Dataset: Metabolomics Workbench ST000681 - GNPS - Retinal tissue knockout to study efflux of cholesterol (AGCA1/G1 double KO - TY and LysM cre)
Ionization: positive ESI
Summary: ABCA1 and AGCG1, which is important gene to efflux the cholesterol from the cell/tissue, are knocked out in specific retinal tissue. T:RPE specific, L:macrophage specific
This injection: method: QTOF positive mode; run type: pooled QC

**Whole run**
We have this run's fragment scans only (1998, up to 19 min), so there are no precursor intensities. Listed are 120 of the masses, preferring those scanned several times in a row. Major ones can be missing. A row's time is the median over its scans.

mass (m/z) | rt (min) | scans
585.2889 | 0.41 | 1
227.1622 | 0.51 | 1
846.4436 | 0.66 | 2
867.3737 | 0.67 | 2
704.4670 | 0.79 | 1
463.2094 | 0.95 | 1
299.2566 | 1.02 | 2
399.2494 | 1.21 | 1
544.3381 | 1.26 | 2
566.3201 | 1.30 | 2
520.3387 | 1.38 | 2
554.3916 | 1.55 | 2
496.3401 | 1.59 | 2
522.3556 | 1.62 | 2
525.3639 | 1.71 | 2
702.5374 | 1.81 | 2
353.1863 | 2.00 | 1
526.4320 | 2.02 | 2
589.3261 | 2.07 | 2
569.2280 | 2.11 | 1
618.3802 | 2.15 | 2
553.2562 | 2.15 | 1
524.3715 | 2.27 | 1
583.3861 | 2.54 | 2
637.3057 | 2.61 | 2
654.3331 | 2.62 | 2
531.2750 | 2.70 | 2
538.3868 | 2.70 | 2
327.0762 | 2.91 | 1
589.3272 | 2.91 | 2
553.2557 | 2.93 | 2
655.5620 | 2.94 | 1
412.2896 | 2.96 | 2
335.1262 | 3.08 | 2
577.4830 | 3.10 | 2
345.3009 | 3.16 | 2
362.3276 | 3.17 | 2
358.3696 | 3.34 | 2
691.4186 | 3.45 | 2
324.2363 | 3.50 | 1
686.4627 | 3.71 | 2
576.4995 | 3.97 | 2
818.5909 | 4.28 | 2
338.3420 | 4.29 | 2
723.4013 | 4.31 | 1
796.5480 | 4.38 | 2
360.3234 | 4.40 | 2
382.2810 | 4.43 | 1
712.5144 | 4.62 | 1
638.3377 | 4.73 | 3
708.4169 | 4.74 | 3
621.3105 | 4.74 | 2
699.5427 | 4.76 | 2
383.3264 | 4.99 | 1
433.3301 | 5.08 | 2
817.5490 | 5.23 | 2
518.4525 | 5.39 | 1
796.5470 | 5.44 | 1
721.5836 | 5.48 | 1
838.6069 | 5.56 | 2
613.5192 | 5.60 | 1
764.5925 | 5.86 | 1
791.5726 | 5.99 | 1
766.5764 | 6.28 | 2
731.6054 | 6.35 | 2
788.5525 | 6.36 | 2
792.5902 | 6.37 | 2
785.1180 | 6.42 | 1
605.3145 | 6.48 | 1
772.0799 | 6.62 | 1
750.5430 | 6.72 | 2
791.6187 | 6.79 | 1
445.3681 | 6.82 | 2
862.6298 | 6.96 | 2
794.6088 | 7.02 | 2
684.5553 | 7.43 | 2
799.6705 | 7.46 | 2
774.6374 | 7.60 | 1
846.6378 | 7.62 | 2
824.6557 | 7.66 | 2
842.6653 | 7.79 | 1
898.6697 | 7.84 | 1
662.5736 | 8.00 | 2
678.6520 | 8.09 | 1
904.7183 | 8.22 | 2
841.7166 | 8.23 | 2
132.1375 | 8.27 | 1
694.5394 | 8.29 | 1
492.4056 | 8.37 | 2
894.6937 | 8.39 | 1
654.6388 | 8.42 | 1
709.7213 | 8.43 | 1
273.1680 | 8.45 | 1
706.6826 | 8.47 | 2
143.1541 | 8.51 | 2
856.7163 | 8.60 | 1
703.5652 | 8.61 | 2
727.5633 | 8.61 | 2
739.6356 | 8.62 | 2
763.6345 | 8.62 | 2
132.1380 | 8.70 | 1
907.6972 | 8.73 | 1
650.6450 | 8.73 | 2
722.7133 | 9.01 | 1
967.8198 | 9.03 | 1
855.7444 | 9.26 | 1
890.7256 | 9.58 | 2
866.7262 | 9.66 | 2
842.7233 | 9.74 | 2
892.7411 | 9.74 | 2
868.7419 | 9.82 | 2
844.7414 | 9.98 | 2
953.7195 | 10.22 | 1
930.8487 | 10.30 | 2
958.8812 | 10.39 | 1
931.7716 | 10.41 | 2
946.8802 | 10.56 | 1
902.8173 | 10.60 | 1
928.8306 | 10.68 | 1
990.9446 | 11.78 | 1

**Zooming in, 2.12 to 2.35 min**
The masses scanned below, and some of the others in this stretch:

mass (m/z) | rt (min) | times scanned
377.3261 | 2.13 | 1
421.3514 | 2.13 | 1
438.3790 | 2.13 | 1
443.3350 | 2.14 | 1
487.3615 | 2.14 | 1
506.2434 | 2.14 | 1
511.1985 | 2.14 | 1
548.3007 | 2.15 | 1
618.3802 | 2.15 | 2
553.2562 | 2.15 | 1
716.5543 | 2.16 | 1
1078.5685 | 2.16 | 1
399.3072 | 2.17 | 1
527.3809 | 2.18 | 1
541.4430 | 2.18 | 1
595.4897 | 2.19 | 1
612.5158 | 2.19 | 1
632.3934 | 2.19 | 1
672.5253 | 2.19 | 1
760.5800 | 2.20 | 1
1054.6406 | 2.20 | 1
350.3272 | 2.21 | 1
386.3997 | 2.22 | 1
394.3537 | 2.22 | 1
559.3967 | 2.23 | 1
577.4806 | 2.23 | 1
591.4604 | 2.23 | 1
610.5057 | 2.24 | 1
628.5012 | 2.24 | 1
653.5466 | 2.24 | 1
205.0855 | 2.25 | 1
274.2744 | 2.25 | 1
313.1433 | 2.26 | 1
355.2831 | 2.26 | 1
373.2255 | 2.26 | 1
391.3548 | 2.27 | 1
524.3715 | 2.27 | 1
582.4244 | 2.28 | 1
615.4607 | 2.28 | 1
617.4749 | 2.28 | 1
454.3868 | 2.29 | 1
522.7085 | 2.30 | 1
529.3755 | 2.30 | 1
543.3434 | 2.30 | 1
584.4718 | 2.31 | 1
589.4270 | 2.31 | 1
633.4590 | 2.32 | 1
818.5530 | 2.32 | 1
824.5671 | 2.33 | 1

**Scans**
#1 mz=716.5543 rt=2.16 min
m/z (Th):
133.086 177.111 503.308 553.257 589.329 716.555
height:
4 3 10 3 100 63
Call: Best ion formula, uncertain: C36H78NO12+. A better scan would help confirm this. Much of the strong signal is not assigned to this ion.

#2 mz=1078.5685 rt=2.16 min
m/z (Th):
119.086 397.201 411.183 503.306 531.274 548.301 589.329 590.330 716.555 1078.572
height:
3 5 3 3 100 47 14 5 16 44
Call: Best ion formula, uncertain: C66H80NO12+. Another ion of the same compound would help confirm this. Much of the strong signal is not assigned to this ion.

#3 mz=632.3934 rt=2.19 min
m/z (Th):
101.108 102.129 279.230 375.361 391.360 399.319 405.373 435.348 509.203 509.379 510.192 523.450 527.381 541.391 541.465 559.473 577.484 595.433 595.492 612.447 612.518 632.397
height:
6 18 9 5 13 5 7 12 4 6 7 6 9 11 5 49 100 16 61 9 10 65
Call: By mass alone: 102.129 C6H16N+, 101.108 C5H13N2+.

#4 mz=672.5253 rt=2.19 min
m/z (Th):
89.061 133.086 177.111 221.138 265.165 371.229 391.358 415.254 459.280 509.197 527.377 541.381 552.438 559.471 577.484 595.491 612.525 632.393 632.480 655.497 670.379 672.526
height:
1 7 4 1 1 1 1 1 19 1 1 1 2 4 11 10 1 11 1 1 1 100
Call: Best ion formula, uncertain: C34H74NO11+. This spectrum alone may not be enough to confirm it.

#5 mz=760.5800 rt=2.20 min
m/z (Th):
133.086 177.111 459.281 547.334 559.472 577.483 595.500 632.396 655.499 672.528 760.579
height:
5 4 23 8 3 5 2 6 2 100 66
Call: Best ion formula, uncertain: C38H82NO13+. A better scan would help confirm this.

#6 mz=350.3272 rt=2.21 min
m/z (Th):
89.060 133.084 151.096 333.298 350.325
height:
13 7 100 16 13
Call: Tentatively 2-[2-(2-tridecoxyethoxy)ethoxy]ethanol, CCCCCCCCCCCCCOCCOCCOCCO or a related isomer (C19H40O4, [M+NH4]+). Class: Organooxygen compounds.
Peak assignments:
  151.096: C6H15O4+
  333.298: C19H41O4+ (NH3 lost)
  350.325: precursor

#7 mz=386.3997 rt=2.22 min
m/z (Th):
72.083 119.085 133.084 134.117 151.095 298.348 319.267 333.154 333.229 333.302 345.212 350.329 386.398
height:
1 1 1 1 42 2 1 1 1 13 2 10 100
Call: Best ion formula, uncertain: C24H52NO2+.

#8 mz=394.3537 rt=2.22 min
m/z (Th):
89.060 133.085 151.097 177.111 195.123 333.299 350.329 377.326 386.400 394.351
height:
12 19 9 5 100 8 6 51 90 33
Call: Tentatively 2-[2-[2-(2-tridecoxyethoxy)ethoxy]ethoxy]ethanol, CCCCCCCCCCCCCOCCOCCOCCOCCO or a related isomer (C21H44O5, [M+NH4]+). Class: Organooxygen compounds.
Peak assignments:
  151.097: C6H15O4+
  195.123: C8H19O5+
  333.299: C19H41O4+ (C2H7NO lost)
  377.326: C21H45O5+ (NH3 lost)
  394.351: precursor
Candidates for C21H44O5 [M+NH4]+, with the chance of each:
  2-[2-[2-(2-tridecoxyethoxy)ethoxy]ethoxy]ethanol, CCCCCCCCCCCCCOCCOCCOCCOCCO, p=41%
  not listed, p=59%

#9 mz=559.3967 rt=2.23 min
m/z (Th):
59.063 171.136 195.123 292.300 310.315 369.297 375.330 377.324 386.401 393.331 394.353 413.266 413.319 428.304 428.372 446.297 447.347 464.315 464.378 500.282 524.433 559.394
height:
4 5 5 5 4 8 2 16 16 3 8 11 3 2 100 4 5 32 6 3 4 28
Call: Ranked ion formulas (unconfirmed): C29H55N2O8+ 0.18.

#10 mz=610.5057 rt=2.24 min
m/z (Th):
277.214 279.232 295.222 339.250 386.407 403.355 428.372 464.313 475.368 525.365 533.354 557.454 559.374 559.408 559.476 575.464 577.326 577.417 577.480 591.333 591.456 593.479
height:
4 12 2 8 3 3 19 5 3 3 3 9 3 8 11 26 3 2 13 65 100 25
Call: Best ion formula, uncertain: C36H68NO6+. Much of the strong signal is not assigned to this ion.

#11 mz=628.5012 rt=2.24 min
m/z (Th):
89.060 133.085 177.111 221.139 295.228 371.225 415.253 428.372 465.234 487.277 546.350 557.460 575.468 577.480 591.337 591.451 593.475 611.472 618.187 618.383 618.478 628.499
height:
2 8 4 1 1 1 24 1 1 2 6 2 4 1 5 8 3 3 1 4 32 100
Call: Likely formula C32H66O10 ([M+NH4]+, ion C32H70NO10+).

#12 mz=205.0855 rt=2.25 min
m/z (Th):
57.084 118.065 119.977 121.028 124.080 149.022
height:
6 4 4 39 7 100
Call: [M+H-H2O]+ of C12H14O4; probably Monobutyl phthalate, CCCCOC(=O)c1ccccc1C(=O)O or a near isomer. Class: Benzene and substituted derivatives.
Peak assignments:
  121.028: C7H5O2+ (C5H8O lost)
  149.022: C8H5O3+ (C4H8 lost)
Candidates for C12H14O4 [M+H-H2O]+, with the chance of each:
  Monobutyl phthalate, CCCCOC(=O)c1ccccc1C(=O)O, p=40%
  not listed, p=60%

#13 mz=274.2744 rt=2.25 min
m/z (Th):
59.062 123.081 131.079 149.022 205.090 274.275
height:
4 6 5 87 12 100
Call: Best ion formula, uncertain: C16H36NO2+.

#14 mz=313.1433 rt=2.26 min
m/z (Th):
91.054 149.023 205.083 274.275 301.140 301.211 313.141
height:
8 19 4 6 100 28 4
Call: The ion is C19H21O4+. A better scan would help confirm this. Much of the strong signal is not assigned to this ion.

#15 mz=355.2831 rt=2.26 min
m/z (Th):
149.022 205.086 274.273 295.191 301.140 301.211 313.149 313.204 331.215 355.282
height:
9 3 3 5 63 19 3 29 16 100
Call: Elutes with scan 6, and the two masses fit one molecule, C19H40O4, as [M+NH4]+ there and [M+Na]+ here. The ion is then C19H40NaO4+.

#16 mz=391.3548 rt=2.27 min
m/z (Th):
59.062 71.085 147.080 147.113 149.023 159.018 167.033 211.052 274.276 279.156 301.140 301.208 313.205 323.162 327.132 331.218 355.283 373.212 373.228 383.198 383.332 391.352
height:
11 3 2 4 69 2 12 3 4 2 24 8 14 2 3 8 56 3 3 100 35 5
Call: Best ion formula, uncertain: C24H48NaO2+. Another ion of the same compound would help confirm this. Much of the strong signal is not assigned to this ion.

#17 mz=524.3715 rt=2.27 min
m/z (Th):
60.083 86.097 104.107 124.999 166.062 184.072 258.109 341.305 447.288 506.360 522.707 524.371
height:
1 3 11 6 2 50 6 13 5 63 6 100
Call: Level 3: LPC 18:0 | C26H54NO7P | [M+H]+. Branching and the place of the chain on the backbone are not determined.
Peak assignments:
  86.097: C5H12N+
  104.107: C5H14NO+
  124.999: C2H6O4P+
  184.072: C5H15NO4P+
  258.109: C8H21NO6P+
  341.305: C21H41O3+
  447.288: C23H44O6P+
  506.360: C26H53NO6P+ (H2O lost)
  524.371: precursor

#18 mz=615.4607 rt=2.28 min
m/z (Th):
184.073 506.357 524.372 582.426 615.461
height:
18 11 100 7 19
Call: Best ion formula, uncertain: C36H64NaO6+. Another ion of the same compound would help confirm this. Much of the strong signal is not assigned to this ion.

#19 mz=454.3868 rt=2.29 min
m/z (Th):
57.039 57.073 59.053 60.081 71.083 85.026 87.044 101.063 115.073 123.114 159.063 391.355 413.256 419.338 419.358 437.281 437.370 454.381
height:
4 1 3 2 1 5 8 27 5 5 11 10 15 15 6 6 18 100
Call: By mass alone: 87.044 C4H7O2+, 60.081 C3H10N+.

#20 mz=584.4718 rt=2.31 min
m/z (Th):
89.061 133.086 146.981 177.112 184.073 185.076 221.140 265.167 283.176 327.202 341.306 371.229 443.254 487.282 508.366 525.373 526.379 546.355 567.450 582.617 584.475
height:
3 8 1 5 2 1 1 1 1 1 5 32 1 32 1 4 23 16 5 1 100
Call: The ion is C30H66NO9+. A better scan would help confirm this.

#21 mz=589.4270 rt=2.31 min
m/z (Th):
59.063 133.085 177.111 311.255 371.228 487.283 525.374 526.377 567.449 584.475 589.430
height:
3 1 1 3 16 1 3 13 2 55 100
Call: Best ion formula, uncertain: C30H62NaO9+. Another ion of the same compound would help confirm this.

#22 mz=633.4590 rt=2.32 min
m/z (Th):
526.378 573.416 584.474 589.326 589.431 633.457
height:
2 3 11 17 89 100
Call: Appears at about the same time as scan 11, and the two masses fit one molecule, C32H66O10, as [M+NH4]+ there and [M+Na]+ here. The ion is then C32H66NaO10+.

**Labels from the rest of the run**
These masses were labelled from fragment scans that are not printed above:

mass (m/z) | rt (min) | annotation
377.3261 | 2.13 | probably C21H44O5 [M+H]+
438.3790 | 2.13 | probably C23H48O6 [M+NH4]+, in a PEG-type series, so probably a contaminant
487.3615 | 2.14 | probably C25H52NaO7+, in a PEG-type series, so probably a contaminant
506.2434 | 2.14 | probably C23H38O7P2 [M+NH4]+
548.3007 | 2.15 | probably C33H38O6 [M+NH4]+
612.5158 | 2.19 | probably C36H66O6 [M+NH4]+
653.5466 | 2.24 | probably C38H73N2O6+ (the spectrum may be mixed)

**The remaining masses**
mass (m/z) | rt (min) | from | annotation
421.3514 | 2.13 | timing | probably [M+H]+ of the molecule that gives 438.3790 (C23H48O6), in a PEG-type series, so probably a contaminant
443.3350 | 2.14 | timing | probably [M+Na]+ of the molecule that gives 438.3790 (C23H48O6), in a PEG-type series, so probably a contaminant
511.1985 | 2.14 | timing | probably [M+Na]+ of the molecule that gives 506.2434 (C23H38O7P2)
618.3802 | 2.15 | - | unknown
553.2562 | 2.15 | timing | probably [M+Na]+ of the molecule that gives 548.3007 (C33H38O6)
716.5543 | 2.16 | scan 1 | tentatively C36H78NO12+ (the spectrum may be mixed)
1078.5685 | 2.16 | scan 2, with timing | probably [2M+NH4]+ of the molecule that gives 548.3007 (C33H38O6)
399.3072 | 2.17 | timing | probably [M+Na]+ of the molecule that gives 394.3537 (C21H44O5), usually a lab contaminant
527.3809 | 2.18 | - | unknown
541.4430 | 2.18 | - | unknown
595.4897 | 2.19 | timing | probably [M+H]+ of the molecule that gives 612.5158 (C36H66O6)
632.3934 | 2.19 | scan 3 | unknown
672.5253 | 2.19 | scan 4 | tentatively C34H74NO11+
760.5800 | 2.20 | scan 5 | tentatively C38H82NO13+
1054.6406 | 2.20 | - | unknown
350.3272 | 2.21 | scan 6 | tentatively 2-[2-(2-tridecoxyethoxy)ethoxy]ethanol or an isomer, C19H40O4 [M+NH4]+, usually a lab contaminant
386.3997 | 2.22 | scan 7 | tentatively C24H52NO2+
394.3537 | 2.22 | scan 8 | tentatively 2-[2-[2-(2-tridecoxyethoxy)ethoxy]ethoxy]ethanol or an isomer, C21H44O5 [M+NH4]+, usually a lab contaminant
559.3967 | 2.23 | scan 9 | unknown
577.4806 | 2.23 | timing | probably [M+H-H2O]+ of the molecule that gives 612.5158 (C36H66O6)
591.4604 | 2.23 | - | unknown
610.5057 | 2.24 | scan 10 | tentatively C36H68NO6+ (the spectrum may be mixed)
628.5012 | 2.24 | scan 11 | probably C32H66O10 [M+NH4]+
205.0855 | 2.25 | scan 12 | likely Monobutyl phthalate or an isomer, C12H14O4 [M+H-H2O]+, usually a lab contaminant
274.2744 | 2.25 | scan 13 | tentatively C16H36NO2+
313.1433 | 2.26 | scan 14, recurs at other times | probably C19H21O4+ (the spectrum may be mixed) (perhaps background, or a peak's tail)
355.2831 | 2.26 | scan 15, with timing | probably [M+Na]+ of the molecule that gives 350.3272 (tentatively 2-[2-(2-tridecoxyethoxy)ethoxy]ethanol or an isomer), usually a lab contaminant
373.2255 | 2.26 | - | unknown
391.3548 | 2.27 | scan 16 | tentatively C24H48NaO2+ (the spectrum may be mixed)
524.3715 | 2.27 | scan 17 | LPC 18:0, C26H54NO7P [M+H]+
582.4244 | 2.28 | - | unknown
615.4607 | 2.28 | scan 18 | tentatively C36H64NaO6+ (the spectrum may be mixed)
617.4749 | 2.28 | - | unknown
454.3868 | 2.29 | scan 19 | unknown
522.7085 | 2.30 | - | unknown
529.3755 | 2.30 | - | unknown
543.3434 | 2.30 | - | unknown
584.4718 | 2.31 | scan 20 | probably C30H66NO9+
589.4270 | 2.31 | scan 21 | tentatively C30H62NaO9+
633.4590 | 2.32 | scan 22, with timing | probably [M+Na]+ of the molecule that gives 628.5012 (C32H66O10)
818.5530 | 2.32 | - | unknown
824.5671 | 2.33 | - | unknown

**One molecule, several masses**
- At 2.13 min, 3 masses probably come from one molecule, C23H48O6, in a PEG-type series, so probably a contaminant: 438.3790 [M+NH4]+, 421.3514 [M+H]+ and 443.3350 [M+Na]+.
- At 2.14 min, 2 masses probably come from one molecule, C23H38O7P2: 506.2434 [M+NH4]+ and 511.1985 [M+Na]+.
- At 2.15 min, 3 masses probably come from one molecule, C33H38O6: 548.3007 [M+NH4]+, 553.2562 [M+Na]+ and 1078.5685 [2M+NH4]+.
- At 2.19 min, 3 masses probably come from one molecule, C36H66O6: 612.5158 [M+NH4]+, 595.4897 [M+H]+ and 577.4806 [M+H-H2O]+.
- At 2.21 min, 2 masses probably come from one molecule, tentatively 2-[2-(2-tridecoxyethoxy)ethoxy]ethanol or an isomer (C19H40O4), usually a lab contaminant: 350.3272 [M+NH4]+ and 355.2831 [M+Na]+.
- At 2.22 min, 2 masses probably come from one molecule, tentatively 2-[2-[2-(2-tridecoxyethoxy)ethoxy]ethoxy]ethanol or an isomer (C21H44O5), usually a lab contaminant: 394.3537 [M+NH4]+ and 399.3072 [M+Na]+.
- At 2.24 min, 2 masses probably come from one molecule, C32H66O10: 628.5012 [M+NH4]+ and 633.4590 [M+Na]+.